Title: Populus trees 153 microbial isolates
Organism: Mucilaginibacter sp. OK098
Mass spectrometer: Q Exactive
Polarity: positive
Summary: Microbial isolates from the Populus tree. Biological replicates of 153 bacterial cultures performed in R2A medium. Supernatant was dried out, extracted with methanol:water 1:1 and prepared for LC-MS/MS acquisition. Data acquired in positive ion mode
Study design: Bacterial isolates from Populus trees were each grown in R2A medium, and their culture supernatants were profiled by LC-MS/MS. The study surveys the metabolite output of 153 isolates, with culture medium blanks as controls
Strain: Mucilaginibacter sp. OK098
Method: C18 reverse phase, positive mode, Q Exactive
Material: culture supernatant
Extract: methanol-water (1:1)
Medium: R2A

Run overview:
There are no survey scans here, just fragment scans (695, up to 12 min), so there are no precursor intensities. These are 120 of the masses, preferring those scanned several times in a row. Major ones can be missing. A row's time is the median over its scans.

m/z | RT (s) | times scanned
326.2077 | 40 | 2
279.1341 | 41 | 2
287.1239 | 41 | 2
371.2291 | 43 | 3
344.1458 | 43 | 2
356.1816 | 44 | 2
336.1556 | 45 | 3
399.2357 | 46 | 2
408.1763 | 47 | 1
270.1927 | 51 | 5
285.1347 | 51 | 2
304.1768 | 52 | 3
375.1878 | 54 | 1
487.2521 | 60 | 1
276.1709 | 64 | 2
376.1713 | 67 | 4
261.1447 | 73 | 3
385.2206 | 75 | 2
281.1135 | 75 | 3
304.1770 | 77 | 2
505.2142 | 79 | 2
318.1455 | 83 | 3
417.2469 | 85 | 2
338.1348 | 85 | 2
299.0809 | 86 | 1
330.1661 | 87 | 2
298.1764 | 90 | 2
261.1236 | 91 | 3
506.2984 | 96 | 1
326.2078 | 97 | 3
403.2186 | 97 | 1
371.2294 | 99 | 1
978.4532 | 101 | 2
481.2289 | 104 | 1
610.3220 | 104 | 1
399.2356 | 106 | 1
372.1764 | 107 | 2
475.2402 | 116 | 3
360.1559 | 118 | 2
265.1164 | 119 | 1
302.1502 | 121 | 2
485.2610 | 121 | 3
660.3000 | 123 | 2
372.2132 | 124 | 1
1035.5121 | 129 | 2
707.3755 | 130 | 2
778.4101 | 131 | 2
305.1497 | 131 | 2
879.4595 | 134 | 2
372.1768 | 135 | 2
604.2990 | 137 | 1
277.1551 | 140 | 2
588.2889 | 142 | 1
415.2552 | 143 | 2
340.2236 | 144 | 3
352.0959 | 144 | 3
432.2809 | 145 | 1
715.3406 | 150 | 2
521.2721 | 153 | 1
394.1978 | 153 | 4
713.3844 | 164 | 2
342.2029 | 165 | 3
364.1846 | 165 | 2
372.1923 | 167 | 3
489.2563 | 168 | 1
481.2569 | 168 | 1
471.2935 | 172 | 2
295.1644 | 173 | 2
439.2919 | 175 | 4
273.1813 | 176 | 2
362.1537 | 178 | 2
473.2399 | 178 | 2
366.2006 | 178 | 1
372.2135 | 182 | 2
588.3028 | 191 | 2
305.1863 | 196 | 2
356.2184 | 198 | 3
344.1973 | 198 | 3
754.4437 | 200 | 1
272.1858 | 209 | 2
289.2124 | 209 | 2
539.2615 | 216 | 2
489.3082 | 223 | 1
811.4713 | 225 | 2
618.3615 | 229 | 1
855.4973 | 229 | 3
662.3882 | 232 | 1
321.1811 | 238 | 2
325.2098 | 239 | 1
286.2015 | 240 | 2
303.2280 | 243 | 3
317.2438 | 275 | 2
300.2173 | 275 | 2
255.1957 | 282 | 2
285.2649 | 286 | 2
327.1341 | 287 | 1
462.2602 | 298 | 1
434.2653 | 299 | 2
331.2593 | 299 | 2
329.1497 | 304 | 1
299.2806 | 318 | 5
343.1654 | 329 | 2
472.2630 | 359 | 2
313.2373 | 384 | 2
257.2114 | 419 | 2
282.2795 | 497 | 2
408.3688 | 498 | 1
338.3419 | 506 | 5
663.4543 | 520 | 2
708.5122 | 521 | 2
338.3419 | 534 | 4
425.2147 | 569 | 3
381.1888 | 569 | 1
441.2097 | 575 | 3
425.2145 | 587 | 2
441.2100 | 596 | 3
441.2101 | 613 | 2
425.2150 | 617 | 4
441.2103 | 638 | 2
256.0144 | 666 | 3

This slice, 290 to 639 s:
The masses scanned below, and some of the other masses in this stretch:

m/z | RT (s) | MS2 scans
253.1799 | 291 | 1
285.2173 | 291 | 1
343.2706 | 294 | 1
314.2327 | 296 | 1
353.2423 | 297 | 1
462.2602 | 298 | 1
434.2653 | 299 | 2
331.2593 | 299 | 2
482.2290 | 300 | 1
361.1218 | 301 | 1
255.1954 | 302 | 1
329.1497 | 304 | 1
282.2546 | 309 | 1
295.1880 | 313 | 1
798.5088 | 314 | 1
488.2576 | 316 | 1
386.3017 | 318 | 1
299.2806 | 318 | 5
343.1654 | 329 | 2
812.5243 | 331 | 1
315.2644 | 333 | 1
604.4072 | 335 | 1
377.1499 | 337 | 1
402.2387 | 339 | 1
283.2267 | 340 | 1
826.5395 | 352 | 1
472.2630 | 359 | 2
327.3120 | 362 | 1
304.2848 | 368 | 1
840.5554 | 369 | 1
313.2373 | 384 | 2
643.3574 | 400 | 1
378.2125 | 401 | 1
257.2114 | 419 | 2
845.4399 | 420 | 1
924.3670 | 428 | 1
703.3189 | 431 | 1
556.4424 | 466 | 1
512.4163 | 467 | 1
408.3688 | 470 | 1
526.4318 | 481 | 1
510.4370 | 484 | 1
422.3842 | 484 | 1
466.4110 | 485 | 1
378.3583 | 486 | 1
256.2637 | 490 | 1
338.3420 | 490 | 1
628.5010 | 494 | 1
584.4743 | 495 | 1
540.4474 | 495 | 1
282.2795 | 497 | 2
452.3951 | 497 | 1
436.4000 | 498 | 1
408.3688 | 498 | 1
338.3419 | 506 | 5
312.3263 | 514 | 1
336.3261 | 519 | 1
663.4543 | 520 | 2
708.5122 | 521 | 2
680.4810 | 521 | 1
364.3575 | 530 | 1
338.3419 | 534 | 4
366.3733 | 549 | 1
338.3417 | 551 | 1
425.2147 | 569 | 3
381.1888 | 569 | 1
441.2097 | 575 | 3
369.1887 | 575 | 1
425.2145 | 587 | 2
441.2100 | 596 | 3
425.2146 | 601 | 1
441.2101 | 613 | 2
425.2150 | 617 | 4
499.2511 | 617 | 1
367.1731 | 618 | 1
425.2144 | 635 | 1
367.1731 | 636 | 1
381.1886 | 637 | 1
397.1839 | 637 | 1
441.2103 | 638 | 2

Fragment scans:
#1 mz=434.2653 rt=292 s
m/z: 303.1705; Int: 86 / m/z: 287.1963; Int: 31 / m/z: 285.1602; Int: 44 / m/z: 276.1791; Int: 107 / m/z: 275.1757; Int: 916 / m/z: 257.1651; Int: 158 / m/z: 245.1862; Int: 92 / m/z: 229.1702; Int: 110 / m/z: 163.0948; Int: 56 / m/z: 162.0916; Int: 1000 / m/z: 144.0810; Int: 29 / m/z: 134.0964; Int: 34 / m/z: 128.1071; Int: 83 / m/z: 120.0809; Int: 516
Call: Likely formula C23H35N3O5 ([M+H]+, ion C23H36N3O5+). (p = 0.99).
Peak assignments:
- 120.0809: C8H10N+
- 128.1071: C7H14NO+
- 162.0916: C10H12NO+
- 229.1702: C15H21N2+
- 245.1862: C12H25N2O3+ loss of C11H11NO2
- 257.1651: C16H21N2O+ loss of C7H15NO4
- 275.1757: C16H23N2O2+ loss of C7H13NO3
- 285.1602: C17H21N2O2+ loss of C6H15NO3
- 303.1705: C17H23N2O3+ loss of C6H13NO2

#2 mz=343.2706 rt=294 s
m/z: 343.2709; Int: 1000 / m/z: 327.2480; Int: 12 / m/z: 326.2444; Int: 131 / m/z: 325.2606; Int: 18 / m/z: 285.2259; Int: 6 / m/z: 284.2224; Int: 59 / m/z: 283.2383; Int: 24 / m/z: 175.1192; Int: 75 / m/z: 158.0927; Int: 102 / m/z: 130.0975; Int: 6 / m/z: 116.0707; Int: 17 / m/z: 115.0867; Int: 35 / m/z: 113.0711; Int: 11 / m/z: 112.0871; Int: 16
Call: Likely formula C17H34N4O3 ([M+H]+, ion C17H35N4O3+). (p = 0.99). Likely class: Carboxylic acids and derivatives.
Peak assignments:
- 112.0871: C5H10N3+
- 113.0711: C5H9N2O+
- 115.0867: C5H11N2O+
- 116.0707: C5H10NO2+
- 130.0975: C5H12N3O+
- 158.0927: C6H12N3O2+ loss of C11H23NO
- 175.1192: C6H15N4O2+ loss of C11H20O
- 283.2383: C16H31N2O2+ loss of CH4N2O
- 284.2224: C16H30NO3+ loss of CH5N3
- 325.2606: C17H33N4O2+ loss of H2O
- 326.2444: C17H32N3O3+ loss of NH3
- 343.2709: C17H35N4O3+ (precursor)

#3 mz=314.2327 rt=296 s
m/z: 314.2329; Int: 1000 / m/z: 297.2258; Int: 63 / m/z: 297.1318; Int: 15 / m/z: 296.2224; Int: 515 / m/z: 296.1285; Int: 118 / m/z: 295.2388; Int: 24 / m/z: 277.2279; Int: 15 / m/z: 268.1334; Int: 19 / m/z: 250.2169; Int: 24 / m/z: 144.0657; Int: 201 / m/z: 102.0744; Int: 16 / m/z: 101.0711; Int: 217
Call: The ion is C17H32NO4+. Another ion of the same compound would help confirm this. (p = 0.97).
Peak assignments:
- 144.0657: C6H10NO3+ loss of C11H22O
- 250.2169: C16H28NO+ loss of CH2O2 + H2O
- 296.2224: C17H30NO3+ loss of H2O
- 314.2329: C17H32NO4+ (precursor)

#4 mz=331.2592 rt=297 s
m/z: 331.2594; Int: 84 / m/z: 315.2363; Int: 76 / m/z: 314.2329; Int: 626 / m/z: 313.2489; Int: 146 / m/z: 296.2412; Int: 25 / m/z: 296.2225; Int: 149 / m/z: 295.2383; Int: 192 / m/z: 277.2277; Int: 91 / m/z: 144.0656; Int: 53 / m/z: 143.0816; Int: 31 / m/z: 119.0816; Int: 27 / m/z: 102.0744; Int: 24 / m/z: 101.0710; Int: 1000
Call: Likely formula C17H34N2O4 ([M+H]+, ion C17H35N2O4+). (p = 1.00). Likely class: Carboxylic acids and derivatives.
Possible structures for C17H34N2O4 [M+H]+ (probability):
- CCCCCCCCCCC(O)CC(=O)NC(CCN)C(=O)O (in silico) (0.17)
- other (0.83)
Peak assignments:
- 101.0710: C4H9N2O+
- 144.0656: C6H10NO3+ loss of C11H25NO
- 277.2277: C17H29N2O+ loss of 3 H2O
- 295.2383: C17H31N2O2+ loss of 2 H2O
- 296.2225: C17H30NO3+ loss of H2O + NH3
- 313.2489: C17H33N2O3+ loss of H2O
- 314.2329: C17H32NO4+ loss of NH3
- 331.2594: C17H35N2O4+ (precursor)

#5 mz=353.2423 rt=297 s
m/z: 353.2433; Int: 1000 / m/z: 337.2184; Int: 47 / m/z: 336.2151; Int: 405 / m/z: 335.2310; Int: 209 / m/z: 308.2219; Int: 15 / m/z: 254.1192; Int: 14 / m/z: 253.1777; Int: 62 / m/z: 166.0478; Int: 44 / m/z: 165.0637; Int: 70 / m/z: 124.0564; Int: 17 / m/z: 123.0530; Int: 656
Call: Appears at about the same time as scan 4, and together they fit one molecule, C17H34N2O4, as [M+H]+ there and [M+Na]+ here. That would make the ion C17H34N2NaO4+.
Peak assignments:
- 123.0530: C4H8N2NaO+
- 165.0637: C6H10N2NaO2+ loss of C11H24O2
- 166.0478: C6H9NNaO3+ loss of C11H25NO
- 253.1777: C13H26NaO3+ loss of C4H8N2O
- 335.2310: C17H32N2NaO3+ loss of H2O
- 336.2151: C17H31NNaO4+ loss of NH3
- 353.2433: C17H34N2NaO4+ (precursor)

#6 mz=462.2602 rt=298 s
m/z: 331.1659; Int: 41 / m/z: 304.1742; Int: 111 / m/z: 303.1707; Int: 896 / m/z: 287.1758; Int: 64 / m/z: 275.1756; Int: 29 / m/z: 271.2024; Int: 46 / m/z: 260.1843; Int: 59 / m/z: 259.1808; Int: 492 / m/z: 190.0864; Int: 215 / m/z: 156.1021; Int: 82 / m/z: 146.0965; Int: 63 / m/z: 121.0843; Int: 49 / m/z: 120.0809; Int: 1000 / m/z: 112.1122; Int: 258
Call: Likely formula C24H35N3O6 ([M+H]+, ion C24H36N3O6+). (p = 0.87). Likely class: Carboxylic acids and derivatives.
Peak assignments:
- 112.1122: C7H14N+
- 120.0809: C8H10N+
- 146.0965: C10H12N+
- 156.1021: C8H14NO2+
- 190.0864: C11H12NO2+
- 259.1808: C16H23N2O+
- 271.2024: C14H27N2O3+ loss of C10H9NO3
- 287.1758: C17H23N2O2+ loss of C7H13NO4
- 303.1707: C17H23N2O3+ loss of C7H13NO3
- 331.1659: C18H23N2O4+ loss of C6H13NO2

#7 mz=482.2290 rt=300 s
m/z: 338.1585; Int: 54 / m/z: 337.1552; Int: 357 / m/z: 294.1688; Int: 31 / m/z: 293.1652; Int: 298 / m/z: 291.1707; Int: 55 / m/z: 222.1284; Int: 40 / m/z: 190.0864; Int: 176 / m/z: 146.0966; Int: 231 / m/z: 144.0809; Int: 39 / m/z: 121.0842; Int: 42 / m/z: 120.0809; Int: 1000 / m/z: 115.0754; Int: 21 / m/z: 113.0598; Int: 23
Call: Likely formula C26H31N3O6 ([M+H]+, ion C26H32N3O6+). (p = 0.87).
Peak assignments:
- 120.0809: C8H10N+
- 146.0966: C10H12N+
- 190.0864: C11H12NO2+
- 291.1707: C16H23N2O3+ loss of C10H9NO3
- 293.1652: C19H21N2O+ loss of C7H11NO5
- 337.1552: C20H21N2O3+ loss of C6H11NO3

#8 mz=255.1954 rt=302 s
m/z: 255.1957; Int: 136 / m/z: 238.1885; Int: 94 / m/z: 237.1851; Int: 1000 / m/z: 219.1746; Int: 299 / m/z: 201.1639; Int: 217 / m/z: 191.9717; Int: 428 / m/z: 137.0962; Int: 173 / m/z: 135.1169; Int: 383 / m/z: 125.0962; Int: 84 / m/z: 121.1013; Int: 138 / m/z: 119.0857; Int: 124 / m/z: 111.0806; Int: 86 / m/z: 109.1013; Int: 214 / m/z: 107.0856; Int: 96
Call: Likely formula C15H26O3 ([M+H]+, ion C15H27O3+). (p = 0.98).
Peak assignments:
- 107.0856: C8H11+ loss of C7H16O3
- 109.1013: C8H13+ loss of C7H14O3
- 111.0806: C7H11O+ loss of C8H16O2
- 119.0857: C9H11+
- 121.1013: C9H13+ loss of C6H14O3
- 125.0962: C8H13O+ loss of C7H14O2
- 135.1169: C10H15+ loss of C5H12O3
- 137.0962: C9H13O+ loss of C6H14O2
- 201.1639: C15H21+ loss of 3 H2O
- 219.1746: C15H23O+ loss of 2 H2O
- 237.1851: C15H25O2+ loss of H2O
- 255.1957: C15H27O3+ (precursor)

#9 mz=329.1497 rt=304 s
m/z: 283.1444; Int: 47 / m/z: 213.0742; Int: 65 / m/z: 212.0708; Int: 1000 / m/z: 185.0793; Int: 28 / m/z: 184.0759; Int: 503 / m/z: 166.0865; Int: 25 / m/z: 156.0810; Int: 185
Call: Formula C18H20N2O4 ([M+H]+), rings plus double bonds: 10. No structure assigned.
Peak assignments:
- 156.0810: C11H10N+ loss of C7H11NO4
- 184.0759: C12H10NO+ loss of C6H11NO3
- 212.0708: C13H10NO2+ loss of C5H11NO2
- 283.1444: C17H19N2O2+ loss of CH2O2

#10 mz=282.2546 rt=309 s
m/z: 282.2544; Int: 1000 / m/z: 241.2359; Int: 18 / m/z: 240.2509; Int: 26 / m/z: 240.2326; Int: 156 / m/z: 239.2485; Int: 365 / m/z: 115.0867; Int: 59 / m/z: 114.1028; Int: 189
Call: The ion is C16H32N3O+. Another ion of the same compound would help confirm this. (p = 0.92).
Peak assignments:
- 114.1028: C5H12N3+ loss of C11H20O
- 115.0867: C5H11N2O+ loss of C11H21N
- 239.2485: C15H31N2+ loss of HNCO
- 240.2326: C15H30NO+ loss of CH2N2
- 282.2544: C16H32N3O+ (precursor)

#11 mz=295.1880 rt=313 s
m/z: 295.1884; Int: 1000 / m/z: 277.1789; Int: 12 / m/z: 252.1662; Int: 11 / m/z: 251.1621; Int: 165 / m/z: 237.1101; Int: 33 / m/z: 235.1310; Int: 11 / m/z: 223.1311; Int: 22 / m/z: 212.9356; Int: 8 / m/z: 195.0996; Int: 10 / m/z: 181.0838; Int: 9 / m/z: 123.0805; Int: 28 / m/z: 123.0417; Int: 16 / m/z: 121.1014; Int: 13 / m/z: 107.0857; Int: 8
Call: Tentative composition C15H28NaO4+. (p = 0.55).
Peak assignments:
- 107.0857: C8H11+
- 121.1014: C9H13+
- 123.0417: C5H8NaO2+ loss of C10H20O2
- 123.0805: C8H11O+
- 181.0838: C8H14NaO3+ loss of C7H14O
- 195.0996: C9H16NaO3+ loss of C6H12O
- 223.1311: C11H20NaO3+ loss of C4H8O
- 235.1310: C12H20NaO3+ loss of C3H8O
- 237.1101: C11H18NaO4+ loss of C4H10
- 251.1621: C13H24NaO3+ loss of C2H4O
- 295.1884: C15H28NaO4+ (precursor)

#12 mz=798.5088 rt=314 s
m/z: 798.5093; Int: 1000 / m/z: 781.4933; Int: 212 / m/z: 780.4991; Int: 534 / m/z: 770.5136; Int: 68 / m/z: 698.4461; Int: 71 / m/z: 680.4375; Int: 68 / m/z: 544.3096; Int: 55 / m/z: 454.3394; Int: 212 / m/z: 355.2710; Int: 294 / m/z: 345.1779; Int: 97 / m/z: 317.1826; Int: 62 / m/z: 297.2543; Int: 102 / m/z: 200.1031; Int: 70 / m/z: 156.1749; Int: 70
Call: Tentative composition C40H69N7NaO8+. (p = 0.57).
Peak assignments:
- 156.1749: C10H22N+
- 200.1031: C8H14N3O3+
- 297.2543: C17H33N2O2+
- 698.4461: C36H61N5NaO7+ loss of C4H8N2O
- 770.5136: C39H69N7NaO7+ loss of CO
- 780.4991: C40H67N7NaO7+ loss of H2O
- 798.5093: C40H69N7NaO8+ (precursor)

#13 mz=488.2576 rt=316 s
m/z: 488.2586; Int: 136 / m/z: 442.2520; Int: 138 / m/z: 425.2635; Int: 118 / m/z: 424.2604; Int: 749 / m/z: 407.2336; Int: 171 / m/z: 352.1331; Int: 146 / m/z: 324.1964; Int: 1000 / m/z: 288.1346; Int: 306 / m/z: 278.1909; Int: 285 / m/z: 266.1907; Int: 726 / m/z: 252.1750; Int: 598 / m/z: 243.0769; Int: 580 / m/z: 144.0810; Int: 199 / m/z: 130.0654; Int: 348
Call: Tentative composition C26H38N3O4S+. (p = 0.54).
Peak assignments:
- 130.0654: C9H8N+
- 144.0810: C10H10N+
- 243.0769: C13H11N2O3+
- 288.1346: C15H18N3O3+
- 352.1331: C16H22N3O4S+ loss of C10H16
- 407.2336: C25H31N2O3+
- 424.2604: C25H34N3O3+ loss of CH4OS
- 442.2520: C25H36N3O2S+ loss of CH2O2
- 488.2586: C26H38N3O4S+ (precursor)

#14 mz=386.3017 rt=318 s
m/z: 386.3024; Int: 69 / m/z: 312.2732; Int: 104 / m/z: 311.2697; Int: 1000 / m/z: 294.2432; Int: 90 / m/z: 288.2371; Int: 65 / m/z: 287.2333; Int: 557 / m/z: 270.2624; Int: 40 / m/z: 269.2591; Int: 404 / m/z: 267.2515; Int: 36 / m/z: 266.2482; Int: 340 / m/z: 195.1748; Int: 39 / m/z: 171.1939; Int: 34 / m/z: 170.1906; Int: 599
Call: Mass differences fit C2H5NO2 to 311.2697. By mass alone: 170.1906 C11H24N+. Tentative formulas, best first: C20H40N3O4+, score 0.45. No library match.

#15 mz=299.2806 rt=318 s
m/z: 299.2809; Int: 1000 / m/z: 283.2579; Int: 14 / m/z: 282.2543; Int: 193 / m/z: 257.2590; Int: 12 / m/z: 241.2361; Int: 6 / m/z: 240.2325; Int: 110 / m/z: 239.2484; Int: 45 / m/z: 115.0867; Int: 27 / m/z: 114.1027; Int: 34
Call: Likely formula C16H34N4O ([M+H]+, ion C16H35N4O+). (p = 0.99). Likely class: Fatty Acyls.
Possible structures for C16H34N4O [M+H]+ (probability):
- N-[4-(diaminomethylideneamino)butyl]undecanamide, CCCCCCCCCCC(=O)NCCCCNC(=N)N (in silico) (0.07)
- other (0.93)
Peak assignments:
- 114.1027: C5H12N3+ loss of C11H23NO
- 115.0867: C5H11N2O+ loss of C11H24N2
- 239.2484: C15H31N2+ loss of CH4N2O
- 240.2325: C15H30NO+ loss of CH5N3
- 257.2590: C15H33N2O+ loss of CH2N2
- 282.2543: C16H32N3O+ loss of NH3
- 299.2809: C16H35N4O+ (precursor)

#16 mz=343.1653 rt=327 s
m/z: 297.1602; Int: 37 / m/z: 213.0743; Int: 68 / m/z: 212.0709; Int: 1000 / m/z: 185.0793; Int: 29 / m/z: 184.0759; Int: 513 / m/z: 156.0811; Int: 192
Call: Formula C19H22N2O4 ([M+H]+), rings plus double bonds: 10. No structure assigned.
Peak assignments:
- 156.0811: C11H10N+ loss of C8H13NO4
- 184.0759: C12H10NO+ loss of C7H13NO3
- 212.0709: C13H10NO2+ loss of C6H13NO2

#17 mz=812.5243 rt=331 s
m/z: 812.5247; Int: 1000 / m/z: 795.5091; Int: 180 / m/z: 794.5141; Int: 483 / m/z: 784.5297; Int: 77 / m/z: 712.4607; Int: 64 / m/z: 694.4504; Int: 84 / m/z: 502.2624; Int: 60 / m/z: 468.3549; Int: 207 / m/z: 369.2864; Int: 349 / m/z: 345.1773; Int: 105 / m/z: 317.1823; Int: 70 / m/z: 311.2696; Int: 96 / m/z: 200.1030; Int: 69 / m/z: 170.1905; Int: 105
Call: Mass differences fit H2O to 794.5141, CO to 784.5297. By mass alone: 170.1905 C11H24N+. No formula scored well. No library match.

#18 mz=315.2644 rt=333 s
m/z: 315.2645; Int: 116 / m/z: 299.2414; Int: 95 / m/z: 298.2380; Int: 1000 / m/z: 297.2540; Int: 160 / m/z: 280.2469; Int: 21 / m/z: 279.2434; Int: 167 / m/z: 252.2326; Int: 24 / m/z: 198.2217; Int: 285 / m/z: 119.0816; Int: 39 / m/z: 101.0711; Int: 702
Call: Likely formula C17H34N2O3 ([M+H]+, ion C17H35N2O3+). (p = 0.97). Likely class: Carboxylic acids and derivatives.
Possible structures for C17H34N2O3 [M+H]+ (probability):
- CCCCCCCCCCCCC(=O)NC(CCN)C(=O)O (in silico) (0.16)
- CC(C)CCCCCCCCCC(=O)NC(CCN)C(=O)O (in silico) (0.05)
- CCC(C)CCCCCCCCC(=O)NC(CCN)C(=O)O (in silico) (0.03)
- other (0.76)
Peak assignments:
- 101.0711: C4H9N2O+
- 198.2217: C13H28N+ loss of C4H7NO3
- 279.2434: C17H31N2O+ loss of 2 H2O
- 297.2540: C17H33N2O2+ loss of H2O
- 298.2380: C17H32NO3+ loss of NH3
- 315.2645: C17H35N2O3+ (precursor)

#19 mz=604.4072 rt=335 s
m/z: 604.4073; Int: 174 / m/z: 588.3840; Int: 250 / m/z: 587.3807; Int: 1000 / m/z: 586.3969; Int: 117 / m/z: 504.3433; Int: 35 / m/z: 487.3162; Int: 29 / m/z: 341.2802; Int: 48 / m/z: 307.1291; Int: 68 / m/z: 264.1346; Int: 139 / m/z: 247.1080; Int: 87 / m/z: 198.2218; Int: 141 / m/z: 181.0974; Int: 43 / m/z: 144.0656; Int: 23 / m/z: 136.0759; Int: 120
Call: The ion is C32H54N5O6+. (p = 0.96).
Peak assignments:
- 136.0759: C8H10NO+
- 181.0974: C9H13N2O2+
- 198.2218: C13H28N+
- 247.1080: C13H15N2O3+
- 264.1346: C13H18N3O3+
- 307.1291: C15H19N2O5+
- 341.2802: C19H37N2O3+
- 586.3969: C32H52N5O5+ loss of H2O
- 587.3807: C32H51N4O6+ loss of NH3
- 604.4073: C32H54N5O6+ (precursor)

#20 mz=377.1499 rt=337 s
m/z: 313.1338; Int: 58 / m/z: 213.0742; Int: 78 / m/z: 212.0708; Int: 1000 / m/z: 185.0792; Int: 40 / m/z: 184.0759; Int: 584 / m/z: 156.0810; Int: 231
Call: Tentative formulas, best first: C22H21N2O4+, score 0.82. The first would be C22H20N2O4 as [M+H]+. If C22H21N2O4+: assigned ions: 313.1338 C21H17N2O+, 212.0708 C13H10NO2+, 184.0759 C12H10NO+, 156.0810 C11H10N+. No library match.

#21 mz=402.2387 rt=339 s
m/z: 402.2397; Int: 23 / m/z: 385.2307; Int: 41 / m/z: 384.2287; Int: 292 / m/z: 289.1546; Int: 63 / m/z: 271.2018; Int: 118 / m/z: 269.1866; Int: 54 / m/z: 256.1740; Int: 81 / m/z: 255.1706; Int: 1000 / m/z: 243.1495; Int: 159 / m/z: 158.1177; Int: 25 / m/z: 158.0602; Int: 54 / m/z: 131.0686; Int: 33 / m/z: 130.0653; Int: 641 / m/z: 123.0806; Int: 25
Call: Likely formula C22H31N3O4 ([M+H]+, ion C22H32N3O4+). (p = 0.95). Likely class: Carboxylic acids and derivatives.
Peak assignments:
- 130.0653: C9H8N+
- 158.0602: C10H8NO+
- 243.1495: C15H19N2O+ loss of C7H13NO3
- 255.1706: C13H23N2O3+ loss of C9H9NO
- 269.1866: C14H25N2O3+ loss of C8H7NO
- 271.2018: C14H27N2O3+ loss of C8H5NO
- 289.1546: C16H21N2O3+ loss of C6H11NO
- 384.2287: C22H30N3O3+ loss of H2O
- 402.2397: C22H32N3O4+ (precursor)

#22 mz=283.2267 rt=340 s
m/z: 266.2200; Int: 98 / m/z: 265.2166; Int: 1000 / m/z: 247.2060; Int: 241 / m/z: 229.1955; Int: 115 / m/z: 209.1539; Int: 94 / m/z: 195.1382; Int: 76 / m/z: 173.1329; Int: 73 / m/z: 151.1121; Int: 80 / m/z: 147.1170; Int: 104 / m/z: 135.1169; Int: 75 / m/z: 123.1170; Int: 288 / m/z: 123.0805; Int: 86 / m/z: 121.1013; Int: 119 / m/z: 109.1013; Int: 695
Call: The ion is C17H31O3+. (p = 0.99).
Peak assignments:
- 109.1013: C8H13+ loss of C9H18O3
- 121.1013: C9H13+ loss of C8H18O3
- 123.0805: C8H11O+ loss of C9H20O2
- 123.1170: C9H15+ loss of C8H16O3
- 135.1169: C10H15+ loss of C7H16O3
- 147.1170: C11H15+
- 151.1121: C10H15O+ loss of C7H16O2
- 195.1382: C12H19O2+ loss of C5H12O
- 209.1539: C13H21O2+ loss of C4H10O
- 229.1955: C17H25+ loss of 3 H2O
- 247.2060: C17H27O+ loss of 2 H2O
- 265.2166: C17H29O2+ loss of H2O

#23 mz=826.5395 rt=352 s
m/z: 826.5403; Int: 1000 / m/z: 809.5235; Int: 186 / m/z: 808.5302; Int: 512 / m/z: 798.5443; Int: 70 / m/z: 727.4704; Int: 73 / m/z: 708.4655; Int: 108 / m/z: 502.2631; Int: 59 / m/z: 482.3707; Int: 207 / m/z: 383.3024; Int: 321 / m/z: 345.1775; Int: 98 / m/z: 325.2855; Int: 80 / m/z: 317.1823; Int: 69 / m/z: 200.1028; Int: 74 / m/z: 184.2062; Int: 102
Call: Mass differences fit H2O to 808.5302, CO to 798.5443. No formula scored well. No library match.

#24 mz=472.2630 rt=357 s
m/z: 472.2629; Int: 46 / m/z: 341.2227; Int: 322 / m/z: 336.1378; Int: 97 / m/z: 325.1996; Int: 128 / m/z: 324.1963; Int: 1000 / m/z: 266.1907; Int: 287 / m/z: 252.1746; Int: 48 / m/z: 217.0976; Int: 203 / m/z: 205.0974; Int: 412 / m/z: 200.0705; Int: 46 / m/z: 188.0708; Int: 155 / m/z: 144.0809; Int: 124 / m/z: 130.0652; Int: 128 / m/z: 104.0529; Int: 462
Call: Tentative formulas, best first: C26H38N3O3S+, score 0.84. The first would be C26H37N3O3S as [M+H]+. If C26H38N3O3S+: peaks explained: 341.2227 C21H29N2O2+, 336.1378 C16H22N3O3S+, 324.1963 C21H26NO2+, 217.0976 C12H13N2O2+, 205.0974 C11H13N2O2+, 200.0705 C12H10NO2+, 188.0708 C11H10NO2+, 144.0809 C10H10N+, 130.0652 C9H8N+, 104.0529 C4H10NS+. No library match.

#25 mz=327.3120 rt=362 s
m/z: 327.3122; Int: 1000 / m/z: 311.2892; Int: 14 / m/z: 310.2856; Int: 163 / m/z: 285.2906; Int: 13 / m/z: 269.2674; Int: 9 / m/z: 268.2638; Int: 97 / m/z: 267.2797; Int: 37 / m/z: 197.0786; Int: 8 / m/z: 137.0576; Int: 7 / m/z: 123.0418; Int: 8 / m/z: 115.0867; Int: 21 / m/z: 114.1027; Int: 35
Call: Likely formula C18H38N4O ([M+H]+, ion C18H39N4O+). (p = 0.94).
Possible structures for C18H38N4O [M+H]+ (probability):
- N-[4-(diaminomethylideneamino)butyl]tridecanamide, CCCCCCCCCCCCC(=O)NCCCCNC(=N)N (in silico) (0.11)
- other (0.89)
Peak assignments:
- 114.1027: C5H12N3+
- 115.0867: C5H11N2O+
- 267.2797: C17H35N2+ loss of CH4N2O
- 268.2638: C17H34NO+ loss of CH5N3
- 285.2906: C17H37N2O+ loss of CH2N2
- 310.2856: C18H36N3O+ loss of NH3
- 327.3122: C18H39N4O+ (precursor)

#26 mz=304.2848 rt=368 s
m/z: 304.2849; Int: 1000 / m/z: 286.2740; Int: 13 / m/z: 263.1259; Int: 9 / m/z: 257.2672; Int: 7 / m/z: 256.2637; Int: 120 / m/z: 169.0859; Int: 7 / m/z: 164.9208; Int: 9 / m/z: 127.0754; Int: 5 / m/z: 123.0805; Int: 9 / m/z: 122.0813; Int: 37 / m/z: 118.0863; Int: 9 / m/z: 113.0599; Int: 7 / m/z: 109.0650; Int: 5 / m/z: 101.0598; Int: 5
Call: [M+H]+ of C17H37NO3; a weak lead is N,N-bis(2-hydroxyethyl)tridecan-1-amine oxide, CCCCCCCCCCCCC[N+]([O-])(CCO)CCO or something close to it. (p = 0.66). Likely class: Organonitrogen compounds.
Peak assignments:
- 101.0598: C5H9O2+
- 109.0650: C7H9O+
- 113.0599: C6H9O2+
- 118.0863: C5H12NO2+ loss of C12H26O
- 122.0813: C4H12NO3+ loss of C13H26
- 123.0805: C8H11O+
- 127.0754: C7H11O2+
- 256.2637: C16H34NO+ loss of CH4O2
- 286.2740: C17H36NO2+ loss of H2O
- 304.2849: C17H38NO3+ (precursor)

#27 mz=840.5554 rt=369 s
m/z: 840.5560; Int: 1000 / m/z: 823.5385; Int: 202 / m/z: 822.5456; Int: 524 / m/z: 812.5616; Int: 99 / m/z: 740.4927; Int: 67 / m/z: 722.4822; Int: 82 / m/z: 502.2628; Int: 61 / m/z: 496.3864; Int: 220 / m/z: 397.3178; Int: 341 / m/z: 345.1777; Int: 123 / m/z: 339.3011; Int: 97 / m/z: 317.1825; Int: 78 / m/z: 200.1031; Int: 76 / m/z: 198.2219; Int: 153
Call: Mass differences fit H2O to 822.5456, CO to 812.5616. No formula scored well. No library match.

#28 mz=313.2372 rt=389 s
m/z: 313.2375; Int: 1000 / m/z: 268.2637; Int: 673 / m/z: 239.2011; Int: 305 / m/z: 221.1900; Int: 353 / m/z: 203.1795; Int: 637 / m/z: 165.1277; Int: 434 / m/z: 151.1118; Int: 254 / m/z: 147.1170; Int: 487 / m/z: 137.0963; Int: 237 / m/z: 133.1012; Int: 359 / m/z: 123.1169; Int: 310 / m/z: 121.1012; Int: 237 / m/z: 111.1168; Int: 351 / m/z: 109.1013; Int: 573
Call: Tentative composition C18H33O4+. (p = 0.57).
Peak assignments:
- 109.1013: C8H13+
- 111.1168: C8H15+
- 121.1012: C9H13+ loss of C9H20O4
- 123.1169: C9H15+ loss of C9H18O4
- 133.1012: C10H13+
- 137.0963: C9H13O+ loss of C9H20O3
- 147.1170: C11H15+
- 151.1118: C10H15O+ loss of C8H18O3
- 165.1277: C11H17O+ loss of C7H16O3
- 203.1795: C15H23+
- 221.1900: C15H25O+ loss of C3H8O3
- 239.2011: C15H27O2+ loss of C3H6O2
- 313.2375: C18H33O4+ (precursor)

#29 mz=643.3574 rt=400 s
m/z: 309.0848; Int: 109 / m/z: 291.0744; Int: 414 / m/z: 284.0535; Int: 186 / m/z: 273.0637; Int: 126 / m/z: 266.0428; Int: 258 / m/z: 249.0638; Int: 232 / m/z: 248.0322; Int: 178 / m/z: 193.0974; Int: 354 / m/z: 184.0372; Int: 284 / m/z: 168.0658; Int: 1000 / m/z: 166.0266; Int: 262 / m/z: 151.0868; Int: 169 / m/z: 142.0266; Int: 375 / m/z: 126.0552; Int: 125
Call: By mass alone: 168.0658 C8H10NO3+, 151.0868 C8H11N2O+, 126.0552 C6H8NO2+. No formula scored well. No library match.

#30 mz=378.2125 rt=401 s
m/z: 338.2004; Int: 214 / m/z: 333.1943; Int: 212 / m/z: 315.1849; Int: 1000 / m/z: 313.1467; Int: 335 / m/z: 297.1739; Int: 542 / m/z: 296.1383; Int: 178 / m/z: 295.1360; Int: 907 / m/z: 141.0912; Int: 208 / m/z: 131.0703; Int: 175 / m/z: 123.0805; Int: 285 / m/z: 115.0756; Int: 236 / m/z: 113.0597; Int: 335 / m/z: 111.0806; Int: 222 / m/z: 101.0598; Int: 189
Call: Tentative composition C17H32NO8+.

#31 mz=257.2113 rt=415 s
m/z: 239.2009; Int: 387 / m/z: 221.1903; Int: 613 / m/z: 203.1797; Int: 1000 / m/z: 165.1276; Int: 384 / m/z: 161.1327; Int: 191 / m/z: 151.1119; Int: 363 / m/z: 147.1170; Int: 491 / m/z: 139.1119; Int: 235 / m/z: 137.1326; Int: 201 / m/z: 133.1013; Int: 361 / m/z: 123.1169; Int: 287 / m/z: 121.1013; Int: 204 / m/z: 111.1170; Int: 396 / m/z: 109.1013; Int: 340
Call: Likely formula C15H28O3 ([M+H]+, ion C15H29O3+). (p = 0.90).
Peak assignments:
- 109.1013: C8H13+ loss of C7H16O3
- 111.1170: C8H15+ loss of C7H14O3
- 121.1013: C9H13+
- 123.1169: C9H15+ loss of C6H14O3
- 133.1013: C10H13+
- 137.1326: C10H17+ loss of C5H12O3
- 139.1119: C9H15O+ loss of C6H14O2
- 161.1327: C12H17+
- 203.1797: C15H23+ loss of 3 H2O
- 221.1903: C15H25O+ loss of 2 H2O
- 239.2009: C15H27O2+ loss of H2O

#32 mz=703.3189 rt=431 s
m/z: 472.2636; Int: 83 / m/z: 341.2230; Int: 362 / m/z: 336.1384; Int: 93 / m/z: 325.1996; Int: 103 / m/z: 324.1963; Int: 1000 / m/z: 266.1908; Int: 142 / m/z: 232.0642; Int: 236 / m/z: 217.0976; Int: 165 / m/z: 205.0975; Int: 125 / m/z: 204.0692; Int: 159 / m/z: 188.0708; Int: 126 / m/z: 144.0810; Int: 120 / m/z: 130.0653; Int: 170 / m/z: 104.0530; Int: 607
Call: By mass alone: 144.0810 C10H10N+, 130.0653 C9H8N+. No formula scored well. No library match.

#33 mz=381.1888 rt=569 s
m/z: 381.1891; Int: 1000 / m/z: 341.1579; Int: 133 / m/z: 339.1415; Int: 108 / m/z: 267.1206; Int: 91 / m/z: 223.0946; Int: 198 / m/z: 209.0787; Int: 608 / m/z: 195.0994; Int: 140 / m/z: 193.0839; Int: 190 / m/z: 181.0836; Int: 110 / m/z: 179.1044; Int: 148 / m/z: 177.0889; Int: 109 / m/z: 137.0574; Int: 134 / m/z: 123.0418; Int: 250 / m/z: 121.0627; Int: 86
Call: Likely formula C18H30O7 ([M+Na]+, ion C18H30NaO7+). (p = 0.80).
Peak assignments:
- 121.0627: C6H10NaO+
- 123.0418: C5H8NaO2+
- 137.0574: C6H10NaO2+
- 177.0889: C9H14NaO2+
- 179.1044: C9H16NaO2+
- 181.0836: C8H14NaO3+
- 193.0839: C9H14NaO3+ loss of C9H16O4
- 195.0994: C9H16NaO3+ loss of C9H14O4
- 209.0787: C9H14NaO4+ loss of C9H16O3
- 223.0946: C10H16NaO4+ loss of C8H14O3
- 267.1206: C12H20NaO5+ loss of C6H10O2
- 339.1415: C15H24NaO7+ loss of C3H6
- 341.1579: C15H26NaO7+ loss of C3H4
- 381.1891: C18H30NaO7+ (precursor)

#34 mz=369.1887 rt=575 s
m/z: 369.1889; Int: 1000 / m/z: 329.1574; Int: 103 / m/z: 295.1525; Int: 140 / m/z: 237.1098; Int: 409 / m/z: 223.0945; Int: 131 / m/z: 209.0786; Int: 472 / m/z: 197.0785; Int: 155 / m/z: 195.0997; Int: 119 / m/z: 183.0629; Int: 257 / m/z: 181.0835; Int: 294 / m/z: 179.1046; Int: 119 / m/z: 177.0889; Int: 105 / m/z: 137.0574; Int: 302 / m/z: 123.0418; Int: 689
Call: Likely formula C17H30O7 ([M+Na]+, ion C17H30NaO7+). (p = 0.83).
Peak assignments:
- 123.0418: C5H8NaO2+
- 137.0574: C6H10NaO2+
- 177.0889: C9H14NaO2+ loss of C8H16O5
- 179.1046: C9H16NaO2+ loss of C8H14O5
- 181.0835: C8H14NaO3+ loss of C9H16O4
- 183.0629: C7H12NaO4+ loss of C10H18O3
- 195.0997: C9H16NaO3+ loss of C8H14O4
- 197.0785: C8H14NaO4+ loss of C9H16O3
- 209.0786: C9H14NaO4+ loss of C8H16O3
- 223.0945: C10H16NaO4+ loss of C7H14O3
- 237.1098: C11H18NaO4+ loss of C6H12O3
- 295.1525: C14H24NaO5+ loss of C3H6O2
- 329.1574: C14H26NaO7+ loss of C3H4
- 369.1889: C17H30NaO7+ (precursor)

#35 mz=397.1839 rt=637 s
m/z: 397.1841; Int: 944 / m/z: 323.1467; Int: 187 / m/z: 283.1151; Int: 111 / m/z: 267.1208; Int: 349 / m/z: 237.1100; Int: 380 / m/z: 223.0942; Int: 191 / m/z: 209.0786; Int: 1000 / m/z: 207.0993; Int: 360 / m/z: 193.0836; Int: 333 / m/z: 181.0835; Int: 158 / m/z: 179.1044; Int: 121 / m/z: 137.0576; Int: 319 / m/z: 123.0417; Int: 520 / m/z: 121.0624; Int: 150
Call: Likely formula C18H30O8 ([M+Na]+, ion C18H30NaO8+). (p = 0.95).
Peak assignments:
- 121.0624: C6H10NaO+
- 123.0417: C5H8NaO2+
- 137.0576: C6H10NaO2+
- 179.1044: C9H16NaO2+
- 181.0835: C8H14NaO3+
- 193.0836: C9H14NaO3+
- 207.0993: C10H16NaO3+ loss of C8H14O5
- 209.0786: C9H14NaO4+ loss of C9H16O4
- 223.0942: C10H16NaO4+ loss of C8H14O4
- 237.1100: C11H18NaO4+ loss of C7H12O4
- 267.1208: C12H20NaO5+ loss of C6H10O3
- 283.1151: C12H20NaO6+ loss of C6H10O2
- 323.1467: C15H24NaO6+ loss of C3H6O2
- 397.1841: C18H30NaO8+ (precursor)

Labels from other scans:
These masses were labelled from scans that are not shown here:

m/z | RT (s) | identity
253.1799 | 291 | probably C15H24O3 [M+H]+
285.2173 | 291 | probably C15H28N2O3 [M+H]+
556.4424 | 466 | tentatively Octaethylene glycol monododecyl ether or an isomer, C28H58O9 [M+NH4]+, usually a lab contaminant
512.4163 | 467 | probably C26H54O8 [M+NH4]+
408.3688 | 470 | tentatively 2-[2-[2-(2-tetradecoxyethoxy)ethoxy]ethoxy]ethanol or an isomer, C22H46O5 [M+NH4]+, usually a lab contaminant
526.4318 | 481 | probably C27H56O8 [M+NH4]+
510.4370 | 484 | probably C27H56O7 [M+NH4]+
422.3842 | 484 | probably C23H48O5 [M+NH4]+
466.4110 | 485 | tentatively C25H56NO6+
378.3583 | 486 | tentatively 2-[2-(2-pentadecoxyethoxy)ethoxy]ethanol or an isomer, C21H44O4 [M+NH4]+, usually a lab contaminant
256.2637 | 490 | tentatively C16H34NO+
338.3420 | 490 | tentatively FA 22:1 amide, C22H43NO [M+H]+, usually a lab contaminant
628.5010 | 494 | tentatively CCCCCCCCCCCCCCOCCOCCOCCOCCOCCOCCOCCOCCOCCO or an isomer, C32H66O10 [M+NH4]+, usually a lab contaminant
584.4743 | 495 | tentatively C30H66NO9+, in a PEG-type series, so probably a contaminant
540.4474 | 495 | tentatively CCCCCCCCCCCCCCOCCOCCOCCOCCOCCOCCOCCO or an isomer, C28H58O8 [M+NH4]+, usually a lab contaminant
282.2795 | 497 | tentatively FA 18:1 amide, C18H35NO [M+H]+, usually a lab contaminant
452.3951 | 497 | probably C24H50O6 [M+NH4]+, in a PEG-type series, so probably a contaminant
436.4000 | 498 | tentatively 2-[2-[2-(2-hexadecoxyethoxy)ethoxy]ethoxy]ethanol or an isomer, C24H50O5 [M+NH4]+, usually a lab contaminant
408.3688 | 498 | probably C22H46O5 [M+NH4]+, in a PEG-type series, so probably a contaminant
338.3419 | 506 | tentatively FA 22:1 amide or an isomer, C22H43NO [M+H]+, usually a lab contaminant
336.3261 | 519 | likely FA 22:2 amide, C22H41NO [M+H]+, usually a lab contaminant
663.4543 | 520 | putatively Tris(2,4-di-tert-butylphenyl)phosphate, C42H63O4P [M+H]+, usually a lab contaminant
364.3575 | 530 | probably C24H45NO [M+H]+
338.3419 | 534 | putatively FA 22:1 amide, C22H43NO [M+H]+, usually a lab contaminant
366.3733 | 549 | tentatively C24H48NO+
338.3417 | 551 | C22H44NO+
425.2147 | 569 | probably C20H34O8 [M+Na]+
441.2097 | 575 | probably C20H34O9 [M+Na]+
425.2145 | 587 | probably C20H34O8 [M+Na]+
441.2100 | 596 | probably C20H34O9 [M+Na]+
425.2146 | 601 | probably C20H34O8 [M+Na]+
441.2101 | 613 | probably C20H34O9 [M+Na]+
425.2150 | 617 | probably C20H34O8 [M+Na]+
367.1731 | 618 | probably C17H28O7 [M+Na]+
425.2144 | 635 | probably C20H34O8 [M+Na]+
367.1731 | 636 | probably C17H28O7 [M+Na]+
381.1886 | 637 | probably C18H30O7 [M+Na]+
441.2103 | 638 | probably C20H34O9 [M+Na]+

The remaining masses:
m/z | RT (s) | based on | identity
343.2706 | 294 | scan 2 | probably C17H34N4O3 [M+H]+
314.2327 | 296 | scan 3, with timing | probably [M+H-NH3]+ of the molecule that gives 331.2593 (C17H34N2O4)
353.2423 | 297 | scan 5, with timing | probably [M+Na]+ of the molecule that gives 331.2593 (C17H34N2O4)
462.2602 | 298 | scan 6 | probably C24H35N3O6 [M+H]+
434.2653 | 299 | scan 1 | probably C23H35N3O5 [M+H]+
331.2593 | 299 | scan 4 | probably C17H34N2O4 [M+H]+
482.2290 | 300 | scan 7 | probably C26H31N3O6 [M+H]+
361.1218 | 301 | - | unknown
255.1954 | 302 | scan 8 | probably C15H26O3 [M+H]+
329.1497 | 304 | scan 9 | probably C18H20N2O4 [M+H]+
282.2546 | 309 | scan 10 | probably C16H32N3O+
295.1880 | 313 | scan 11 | tentatively C15H28NaO4+
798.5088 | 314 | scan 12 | tentatively C40H69N7NaO8+
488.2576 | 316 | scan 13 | tentatively C26H38N3O4S+
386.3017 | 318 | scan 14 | unknown
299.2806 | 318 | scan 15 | probably C16H34N4O [M+H]+
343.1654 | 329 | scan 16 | probably C19H22N2O4 [M+H]+
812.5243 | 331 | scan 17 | unknown
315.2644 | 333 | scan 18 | probably C17H34N2O3 [M+H]+
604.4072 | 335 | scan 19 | C32H54N5O6+
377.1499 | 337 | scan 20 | unknown
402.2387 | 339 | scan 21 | probably C22H31N3O4 [M+H]+
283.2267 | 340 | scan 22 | C17H31O3+
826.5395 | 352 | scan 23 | unknown
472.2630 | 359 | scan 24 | unknown
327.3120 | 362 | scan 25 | probably C18H38N4O [M+H]+
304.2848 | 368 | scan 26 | tentatively N,N-bis(2-hydroxyethyl)tridecan-1-amine oxide or an isomer, C17H37NO3 [M+H]+, usually a lab contaminant
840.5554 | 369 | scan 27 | unknown
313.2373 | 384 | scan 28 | tentatively C18H33O4+
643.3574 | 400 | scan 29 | unknown
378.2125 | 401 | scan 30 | tentatively C17H32NO8+
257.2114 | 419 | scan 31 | probably C15H28O3 [M+H]+
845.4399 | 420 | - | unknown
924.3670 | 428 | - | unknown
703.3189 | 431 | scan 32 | unknown
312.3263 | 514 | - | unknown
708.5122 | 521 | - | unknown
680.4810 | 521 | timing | probably [M+NH4]+ of the molecule that gives 663.4543 (putatively Tris(2,4-di-tert-butylphenyl)phosphate), usually a lab contaminant
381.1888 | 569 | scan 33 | probably C18H30O7 [M+Na]+
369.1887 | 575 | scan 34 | probably C17H30O7 [M+Na]+
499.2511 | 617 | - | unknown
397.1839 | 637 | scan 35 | probably C18H30O8 [M+Na]+

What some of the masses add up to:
- At 299 s, 3 masses probably come from one molecule, C17H34N2O4: 331.2593 [M+H]+, 353.2423 [M+Na]+ and 314.2327 [M+H-NH3]+.
- At 520 s, 2 masses probably come from one molecule, putatively Tris(2,4-di-tert-butylphenyl)phosphate (C42H63O4P), usually a lab contaminant: 663.4543 [M+H]+ and 680.4810 [M+NH4]+.